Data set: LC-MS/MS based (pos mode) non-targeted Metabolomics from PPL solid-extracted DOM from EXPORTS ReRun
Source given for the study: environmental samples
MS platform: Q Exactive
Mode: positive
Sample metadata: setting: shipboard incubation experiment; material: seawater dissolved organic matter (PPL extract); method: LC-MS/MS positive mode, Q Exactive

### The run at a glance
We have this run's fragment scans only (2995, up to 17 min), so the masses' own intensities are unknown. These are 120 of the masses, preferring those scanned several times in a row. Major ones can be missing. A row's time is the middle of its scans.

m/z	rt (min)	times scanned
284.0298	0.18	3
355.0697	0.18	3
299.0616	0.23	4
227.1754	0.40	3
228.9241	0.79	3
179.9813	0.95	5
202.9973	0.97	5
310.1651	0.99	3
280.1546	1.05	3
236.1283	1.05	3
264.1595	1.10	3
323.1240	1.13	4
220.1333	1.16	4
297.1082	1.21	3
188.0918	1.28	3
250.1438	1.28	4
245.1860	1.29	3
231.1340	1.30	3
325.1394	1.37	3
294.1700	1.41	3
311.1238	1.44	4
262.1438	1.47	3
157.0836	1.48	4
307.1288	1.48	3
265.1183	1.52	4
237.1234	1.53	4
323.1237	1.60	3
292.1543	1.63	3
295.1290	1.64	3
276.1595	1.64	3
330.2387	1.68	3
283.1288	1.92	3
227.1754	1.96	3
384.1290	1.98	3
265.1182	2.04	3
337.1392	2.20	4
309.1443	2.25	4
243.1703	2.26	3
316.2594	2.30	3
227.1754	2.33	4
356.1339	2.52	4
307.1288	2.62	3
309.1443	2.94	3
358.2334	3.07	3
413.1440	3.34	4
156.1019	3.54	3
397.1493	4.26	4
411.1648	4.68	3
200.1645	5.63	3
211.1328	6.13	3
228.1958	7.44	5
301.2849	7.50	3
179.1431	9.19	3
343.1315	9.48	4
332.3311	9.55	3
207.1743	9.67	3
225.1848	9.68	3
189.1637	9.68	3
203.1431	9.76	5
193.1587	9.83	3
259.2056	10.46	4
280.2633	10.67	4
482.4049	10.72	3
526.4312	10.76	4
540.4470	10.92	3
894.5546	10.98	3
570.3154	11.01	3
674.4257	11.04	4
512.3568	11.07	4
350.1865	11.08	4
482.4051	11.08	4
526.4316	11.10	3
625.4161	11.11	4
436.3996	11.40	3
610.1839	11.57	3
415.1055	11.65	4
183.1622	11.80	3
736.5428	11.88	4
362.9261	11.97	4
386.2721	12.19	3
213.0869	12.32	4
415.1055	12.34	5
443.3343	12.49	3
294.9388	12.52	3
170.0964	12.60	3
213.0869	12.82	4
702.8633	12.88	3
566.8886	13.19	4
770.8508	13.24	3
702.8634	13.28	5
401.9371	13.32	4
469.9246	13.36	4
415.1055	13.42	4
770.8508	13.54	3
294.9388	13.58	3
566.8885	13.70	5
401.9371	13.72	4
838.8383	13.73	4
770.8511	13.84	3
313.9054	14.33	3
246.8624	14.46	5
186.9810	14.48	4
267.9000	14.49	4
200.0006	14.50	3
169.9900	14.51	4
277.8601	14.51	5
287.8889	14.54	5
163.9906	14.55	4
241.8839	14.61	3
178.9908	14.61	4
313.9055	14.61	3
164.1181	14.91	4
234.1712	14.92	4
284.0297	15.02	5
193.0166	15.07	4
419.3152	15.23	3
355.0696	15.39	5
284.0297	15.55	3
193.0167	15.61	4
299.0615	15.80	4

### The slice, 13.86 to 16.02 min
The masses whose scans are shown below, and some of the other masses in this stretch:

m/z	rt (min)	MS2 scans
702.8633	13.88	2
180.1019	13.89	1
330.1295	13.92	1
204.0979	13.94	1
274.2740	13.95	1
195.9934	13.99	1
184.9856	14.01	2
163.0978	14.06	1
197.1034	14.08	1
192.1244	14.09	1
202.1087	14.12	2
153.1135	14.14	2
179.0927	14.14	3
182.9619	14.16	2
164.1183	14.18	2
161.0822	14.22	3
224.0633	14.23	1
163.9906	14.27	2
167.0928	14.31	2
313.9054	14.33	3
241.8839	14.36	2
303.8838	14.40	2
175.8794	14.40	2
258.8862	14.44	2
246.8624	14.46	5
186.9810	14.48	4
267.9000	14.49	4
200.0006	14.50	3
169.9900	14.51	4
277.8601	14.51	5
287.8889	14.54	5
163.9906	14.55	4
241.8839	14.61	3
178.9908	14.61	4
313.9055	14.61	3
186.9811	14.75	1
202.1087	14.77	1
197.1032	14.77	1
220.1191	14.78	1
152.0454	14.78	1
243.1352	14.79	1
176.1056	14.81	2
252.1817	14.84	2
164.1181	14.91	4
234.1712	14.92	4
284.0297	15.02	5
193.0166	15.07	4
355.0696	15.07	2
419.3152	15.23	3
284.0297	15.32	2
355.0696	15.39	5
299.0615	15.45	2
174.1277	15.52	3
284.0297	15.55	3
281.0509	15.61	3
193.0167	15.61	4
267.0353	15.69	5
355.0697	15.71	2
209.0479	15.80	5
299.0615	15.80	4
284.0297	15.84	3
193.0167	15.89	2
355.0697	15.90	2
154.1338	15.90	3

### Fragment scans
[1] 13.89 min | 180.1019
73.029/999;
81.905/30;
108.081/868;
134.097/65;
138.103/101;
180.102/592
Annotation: Ion formula C10H14NO2+; adduct and structure open. (p = 1.00).
Peak assignments: m/z 180.102 precursor; m/z 134.097 C9H12N+; m/z 108.081 C7H10N+; m/z 73.029 C3H5O2+

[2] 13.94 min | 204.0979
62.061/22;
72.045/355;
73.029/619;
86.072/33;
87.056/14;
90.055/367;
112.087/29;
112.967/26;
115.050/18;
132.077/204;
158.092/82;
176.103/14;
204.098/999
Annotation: Best ion formula, uncertain: C7H14N3O4+. (p = 0.82).
Peak assignments: m/z 204.098 precursor; m/z 158.092 C6H12N3O2+; m/z 132.077 C4H10N3O2+; m/z 112.087 C5H10N3+; m/z 90.055 C3H8NO2+; m/z 86.072 C3H8N3+; m/z 73.029 C3H5O2+; m/z 72.045 C3H6NO+

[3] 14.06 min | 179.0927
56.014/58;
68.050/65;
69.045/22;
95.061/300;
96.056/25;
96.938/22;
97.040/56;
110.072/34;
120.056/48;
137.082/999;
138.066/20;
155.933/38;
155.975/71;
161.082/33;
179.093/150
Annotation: Ion formula C8H11N4O+; adduct and structure open. (p = 1.00).
Peak assignments: m/z 179.093 precursor; m/z 137.082 C6H9N4+; m/z 120.056 C6H6N3+; m/z 97.040 C4H5N2O+; m/z 95.061 C5H7N2+; m/z 68.050 C4H6N+; m/z 56.014 C2H2NO+

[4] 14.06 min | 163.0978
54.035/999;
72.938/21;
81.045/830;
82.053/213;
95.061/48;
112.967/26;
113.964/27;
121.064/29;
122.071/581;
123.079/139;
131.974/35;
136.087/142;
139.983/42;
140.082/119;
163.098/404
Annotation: Ion formula C8H11N4+; adduct and structure open. (p = 1.00).
Peak assignments: m/z 163.098 precursor; m/z 136.087 C7H10N3+; m/z 123.079 C6H9N3+•; m/z 122.071 C6H8N3+; m/z 95.061 C5H7N2+; m/z 81.045 C4H5N2+; m/z 54.035 C3H4N+

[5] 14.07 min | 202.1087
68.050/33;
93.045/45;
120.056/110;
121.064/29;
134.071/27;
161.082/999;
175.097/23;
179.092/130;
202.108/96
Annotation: Ion formula C10H12N5+; adduct and structure open. (p = 1.00).
Peak assignments: m/z 202.108 precursor; m/z 161.082 C8H9N4+; m/z 120.056 C6H6N3+; m/z 93.045 C5H5N2+

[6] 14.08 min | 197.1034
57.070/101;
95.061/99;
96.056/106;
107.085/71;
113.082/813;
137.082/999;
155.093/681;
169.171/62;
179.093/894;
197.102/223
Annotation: Likely formula C8H12N4O2 ([M+H]+, ion C8H13N4O2+). (p = 0.99).
Peak assignments: m/z 197.102 precursor; m/z 179.093 C8H11N4O+; m/z 155.093 C6H11N4O+; m/z 137.082 C6H9N4+; m/z 113.082 C4H9N4+; m/z 96.056 C4H6N3+; m/z 95.061 C5H7N2+; m/z 57.070 C4H9+

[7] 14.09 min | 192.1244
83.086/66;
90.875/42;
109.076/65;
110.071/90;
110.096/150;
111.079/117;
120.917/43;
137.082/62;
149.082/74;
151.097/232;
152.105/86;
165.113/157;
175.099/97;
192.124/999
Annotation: Ion formula C9H14N5+; adduct and structure open. (p = 1.00).
Peak assignments: m/z 192.124 precursor; m/z 175.099 C9H11N4+; m/z 165.113 C8H13N4+; m/z 152.105 C7H12N4+•; m/z 151.097 C7H11N4+; m/z 149.082 C7H9N4+; m/z 137.082 C6H9N4+; m/z 110.096 C7H12N+; m/z 110.071 C5H8N3+; m/z 109.076 C6H9N2+; m/z 83.086 C6H11+

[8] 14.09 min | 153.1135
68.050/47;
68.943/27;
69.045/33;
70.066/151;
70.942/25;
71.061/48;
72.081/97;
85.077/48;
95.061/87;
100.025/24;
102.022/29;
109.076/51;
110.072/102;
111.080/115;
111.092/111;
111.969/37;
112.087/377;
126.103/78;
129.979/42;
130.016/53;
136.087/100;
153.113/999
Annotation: Ion formula C7H13N4+; adduct and structure open. (p = 0.99).
Peak assignments: m/z 153.113 precursor; m/z 136.087 C7H10N3+; m/z 126.103 C6H12N3+; m/z 112.087 C5H10N3+; m/z 111.092 C6H11N2+; m/z 110.072 C5H8N3+; m/z 109.076 C6H9N2+; m/z 95.061 C5H7N2+; m/z 85.077 C4H9N2+; m/z 72.081 C4H10N+; m/z 71.061 C3H7N2+; m/z 70.066 C4H8N+; m/z 69.045 C3H5N2+; m/z 68.050 C4H6N+

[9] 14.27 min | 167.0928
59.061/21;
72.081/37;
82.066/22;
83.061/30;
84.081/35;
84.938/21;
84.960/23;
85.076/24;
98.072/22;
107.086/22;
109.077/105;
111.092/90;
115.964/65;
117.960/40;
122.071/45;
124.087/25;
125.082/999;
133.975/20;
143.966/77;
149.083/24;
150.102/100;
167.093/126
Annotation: Likely formula C7H10N4O ([M+H]+, ion C7H11N4O+). (p = 0.92).
Peak assignments: m/z 167.093 precursor; m/z 125.082 C5H9N4+; m/z 122.071 C6H8N3+; m/z 111.092 C6H11N2+; m/z 109.077 C6H9N2+

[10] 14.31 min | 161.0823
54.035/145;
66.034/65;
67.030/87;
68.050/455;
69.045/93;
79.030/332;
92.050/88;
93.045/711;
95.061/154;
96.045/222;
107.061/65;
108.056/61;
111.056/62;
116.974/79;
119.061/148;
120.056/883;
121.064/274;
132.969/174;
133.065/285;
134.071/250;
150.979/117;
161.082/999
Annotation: Ion formula C8H9N4+; adduct and structure open. (p = 1.00).
Peak assignments: m/z 161.082 precursor; m/z 134.071 C7H8N3+; m/z 121.064 C6H7N3+•; m/z 120.056 C6H6N3+; m/z 119.061 C7H7N2+; m/z 108.056 C5H6N3+; m/z 107.061 C6H7N2+; m/z 95.061 C5H7N2+; m/z 93.045 C5H5N2+; m/z 92.050 C6H6N+; m/z 79.030 C4H3N2+; m/z 69.045 C3H5N2+; m/z 68.050 C4H6N+; m/z 67.030 C3H3N2+; m/z 66.034 C4H4N+; m/z 54.035 C3H4N+

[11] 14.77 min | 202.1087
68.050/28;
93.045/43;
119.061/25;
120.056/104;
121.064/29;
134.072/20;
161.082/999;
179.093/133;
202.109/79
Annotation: Ion formula C10H12N5+; adduct and structure open. (p = 0.99).
Peak assignments: m/z 202.109 precursor; m/z 161.082 C8H9N4+; m/z 120.056 C6H6N3+; m/z 93.045 C5H5N2+

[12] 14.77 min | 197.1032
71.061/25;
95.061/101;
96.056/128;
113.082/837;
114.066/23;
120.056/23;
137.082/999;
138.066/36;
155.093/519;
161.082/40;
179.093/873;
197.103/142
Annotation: Likely formula C8H12N4O2 ([M+H]+, ion C8H13N4O2+). (p = 0.99).
Peak assignments: m/z 197.103 precursor; m/z 179.093 C8H11N4O+; m/z 155.093 C6H11N4O+; m/z 137.082 C6H9N4+; m/z 113.082 C4H9N4+; m/z 96.056 C4H6N3+; m/z 95.061 C5H7N2+

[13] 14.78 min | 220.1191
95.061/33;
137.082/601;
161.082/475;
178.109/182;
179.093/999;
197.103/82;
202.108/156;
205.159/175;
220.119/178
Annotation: Best ion formula, uncertain: C10H14N5O+. (p = 0.64).
Peak assignments: m/z 220.119 precursor; m/z 202.108 C10H12N5+; m/z 179.093 C8H11N4O+; m/z 178.109 C8H12N5+; m/z 161.082 C8H9N4+; m/z 137.082 C6H9N4+

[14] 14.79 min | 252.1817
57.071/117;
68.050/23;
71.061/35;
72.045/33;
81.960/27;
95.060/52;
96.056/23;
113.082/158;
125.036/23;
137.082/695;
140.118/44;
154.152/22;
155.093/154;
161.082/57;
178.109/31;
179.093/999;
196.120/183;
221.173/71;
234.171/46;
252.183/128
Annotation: Likely formula C12H21N5O ([M+H]+, ion C12H22N5O+). (p = 0.96).
Peak assignments: m/z 252.183 precursor; m/z 196.120 C8H14N5O+; m/z 179.093 C8H11N4O+; m/z 155.093 C6H11N4O+; m/z 140.118 C7H14N3+; m/z 137.082 C6H9N4+; m/z 113.082 C4H9N4+; m/z 95.060 C5H7N2+; m/z 57.071 C4H9+

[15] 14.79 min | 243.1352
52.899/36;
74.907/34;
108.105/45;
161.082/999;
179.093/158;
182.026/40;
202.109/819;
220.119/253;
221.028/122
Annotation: Ion formula C12H15N6+; adduct and structure open. This ion alone may not settle the call. (p = 0.98).
Peak assignments: m/z 202.109 C10H12N5+; m/z 161.082 C8H9N4+

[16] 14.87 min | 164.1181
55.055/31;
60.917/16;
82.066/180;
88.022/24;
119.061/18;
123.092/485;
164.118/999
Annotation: Ion formula C9H14N3+; adduct and structure open. (p = 1.00).
Peak assignments: m/z 164.118 precursor; m/z 123.092 C7H11N2+; m/z 82.066 C5H8N+; m/z 55.055 C4H7+

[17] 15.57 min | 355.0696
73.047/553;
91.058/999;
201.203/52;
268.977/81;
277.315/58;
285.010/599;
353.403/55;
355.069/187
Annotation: Likely siloxane background ion. (p = 0.95)

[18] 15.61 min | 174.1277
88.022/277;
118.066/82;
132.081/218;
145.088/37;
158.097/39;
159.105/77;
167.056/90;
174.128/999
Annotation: Likely 2,2,4-Trimethyl-1,2-dihydroquinoline, CC1=CC(C)(C)Nc2ccccc21 (C12H15N, [M+H]+). (p = 0.71).
Possible structures for C12H15N [M+H]+ (probability): 2,2,4-Trimethyl-1,2-dihydroquinoline, CC1=CC(C)(C)Nc2ccccc21, p=0.71; something else, p=0.29
Peak assignments: m/z 174.128 precursor; m/z 159.105 C11H13N+•; m/z 158.097 C11H12N+; m/z 145.088 C10H11N+•; m/z 132.081 C9H10N+; m/z 118.066 C8H8N+

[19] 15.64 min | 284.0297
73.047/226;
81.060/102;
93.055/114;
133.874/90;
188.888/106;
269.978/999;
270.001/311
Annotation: Likely inorganic or metal-containing ion. This scan alone may not settle the call. (p = 0.78)

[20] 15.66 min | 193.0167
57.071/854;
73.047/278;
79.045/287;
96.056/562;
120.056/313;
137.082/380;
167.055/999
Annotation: Likely siloxane background ion. (p = 0.95)

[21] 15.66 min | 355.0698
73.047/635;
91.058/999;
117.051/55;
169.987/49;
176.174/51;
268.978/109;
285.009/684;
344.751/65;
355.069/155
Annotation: Likely siloxane background ion. (p = 0.95)

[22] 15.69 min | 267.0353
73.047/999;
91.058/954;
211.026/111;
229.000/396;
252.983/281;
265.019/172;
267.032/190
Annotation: Probably not a sample metabolite as such: iron adduct ion, FeC8H19O4S+. This scan alone may not settle the call. (p = 0.83)

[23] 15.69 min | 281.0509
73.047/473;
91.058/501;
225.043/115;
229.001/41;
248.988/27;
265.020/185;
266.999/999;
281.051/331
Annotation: Likely siloxane background ion. (p = 0.95)

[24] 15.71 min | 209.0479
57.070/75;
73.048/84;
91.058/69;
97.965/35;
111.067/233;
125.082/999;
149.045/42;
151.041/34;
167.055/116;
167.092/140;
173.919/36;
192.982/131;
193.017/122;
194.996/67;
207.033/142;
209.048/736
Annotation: Fragments with one fitting formula: 111.067 C4H7N4+, 57.070 C4H9+. Formula: undetermined. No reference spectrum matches.

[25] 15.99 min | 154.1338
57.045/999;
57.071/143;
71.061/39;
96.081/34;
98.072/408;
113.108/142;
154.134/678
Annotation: Likely formula C8H15N3 ([M+H]+, ion C8H16N3+). (p = 0.91).
Peak assignments: m/z 154.134 precursor; m/z 113.108 C6H13N2+; m/z 98.072 C4H8N3+; m/z 57.071 C4H9+; m/z 57.045 C2H5N2+

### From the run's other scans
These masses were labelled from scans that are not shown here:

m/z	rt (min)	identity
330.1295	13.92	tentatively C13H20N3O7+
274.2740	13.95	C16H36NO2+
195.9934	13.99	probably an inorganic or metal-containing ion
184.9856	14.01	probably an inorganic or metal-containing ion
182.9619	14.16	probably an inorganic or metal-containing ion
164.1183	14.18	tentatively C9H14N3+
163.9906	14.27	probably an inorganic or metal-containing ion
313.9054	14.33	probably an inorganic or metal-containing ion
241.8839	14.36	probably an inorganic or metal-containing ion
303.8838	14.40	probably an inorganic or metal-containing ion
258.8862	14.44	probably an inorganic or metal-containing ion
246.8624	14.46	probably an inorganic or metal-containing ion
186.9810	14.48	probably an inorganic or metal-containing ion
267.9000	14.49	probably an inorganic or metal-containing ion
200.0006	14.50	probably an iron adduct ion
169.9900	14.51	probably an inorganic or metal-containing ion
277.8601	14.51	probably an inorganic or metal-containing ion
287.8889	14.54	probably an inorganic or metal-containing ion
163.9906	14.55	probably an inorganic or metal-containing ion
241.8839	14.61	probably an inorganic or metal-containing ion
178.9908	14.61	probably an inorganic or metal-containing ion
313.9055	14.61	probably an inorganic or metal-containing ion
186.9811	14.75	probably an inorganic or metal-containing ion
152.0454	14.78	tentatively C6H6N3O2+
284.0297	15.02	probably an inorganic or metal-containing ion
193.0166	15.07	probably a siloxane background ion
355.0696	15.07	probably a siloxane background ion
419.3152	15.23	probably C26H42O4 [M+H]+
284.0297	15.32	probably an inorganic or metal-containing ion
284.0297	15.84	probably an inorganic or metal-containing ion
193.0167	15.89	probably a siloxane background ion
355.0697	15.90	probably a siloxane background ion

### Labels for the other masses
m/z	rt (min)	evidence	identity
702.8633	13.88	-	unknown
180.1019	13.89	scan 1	C10H14NO2+
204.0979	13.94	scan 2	tentatively C7H14N3O4+
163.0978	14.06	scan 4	C8H11N4+
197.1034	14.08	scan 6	probably C8H12N4O2 [M+H]+
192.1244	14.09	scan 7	C9H14N5+
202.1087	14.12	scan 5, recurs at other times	C10H12N5+ (perhaps background, or a peak's tail)
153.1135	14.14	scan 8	C7H13N4+
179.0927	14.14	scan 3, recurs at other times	C8H11N4O+ (perhaps background, or a peak's tail)
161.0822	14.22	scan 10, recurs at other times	C8H9N4+ (perhaps background, or a peak's tail)
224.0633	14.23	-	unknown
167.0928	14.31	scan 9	probably C7H10N4O [M+H]+
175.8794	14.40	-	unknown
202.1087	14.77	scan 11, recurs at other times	C10H12N5+ (perhaps background, or a peak's tail)
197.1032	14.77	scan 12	probably C8H12N4O2 [M+H]+
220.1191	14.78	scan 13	tentatively C10H14N5O+
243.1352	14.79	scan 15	probably C12H15N6+
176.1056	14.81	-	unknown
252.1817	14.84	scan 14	probably C12H21N5O [M+H]+
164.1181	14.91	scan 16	C9H14N3+
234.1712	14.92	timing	probably [M+H-H2O]+ of the molecule that gives 252.1817 (C12H21N5O)
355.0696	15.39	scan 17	probably a siloxane background ion
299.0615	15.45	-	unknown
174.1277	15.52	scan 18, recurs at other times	likely 2,2,4-Trimethyl-1,2-dihydroquinoline, C12H15N [M+H]+, usually a lab contaminant (perhaps background, or a peak's tail)
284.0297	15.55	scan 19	probably an inorganic or metal-containing ion
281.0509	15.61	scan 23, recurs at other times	probably a siloxane background ion (perhaps background, or a peak's tail)
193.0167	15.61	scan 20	probably a siloxane background ion
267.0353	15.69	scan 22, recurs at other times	probably an iron adduct ion (perhaps background, or a peak's tail)
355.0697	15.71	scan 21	probably a siloxane background ion
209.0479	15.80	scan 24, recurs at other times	unknown (perhaps background, or a peak's tail)
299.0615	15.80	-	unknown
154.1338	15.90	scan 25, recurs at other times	probably C8H15N3 [M+H]+ (perhaps background, or a peak's tail)

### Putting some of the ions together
- At 14.84 min, 2 masses probably come from one molecule, C12H21N5O: 252.1817 [M+H]+ and 234.1712 [M+H-H2O]+.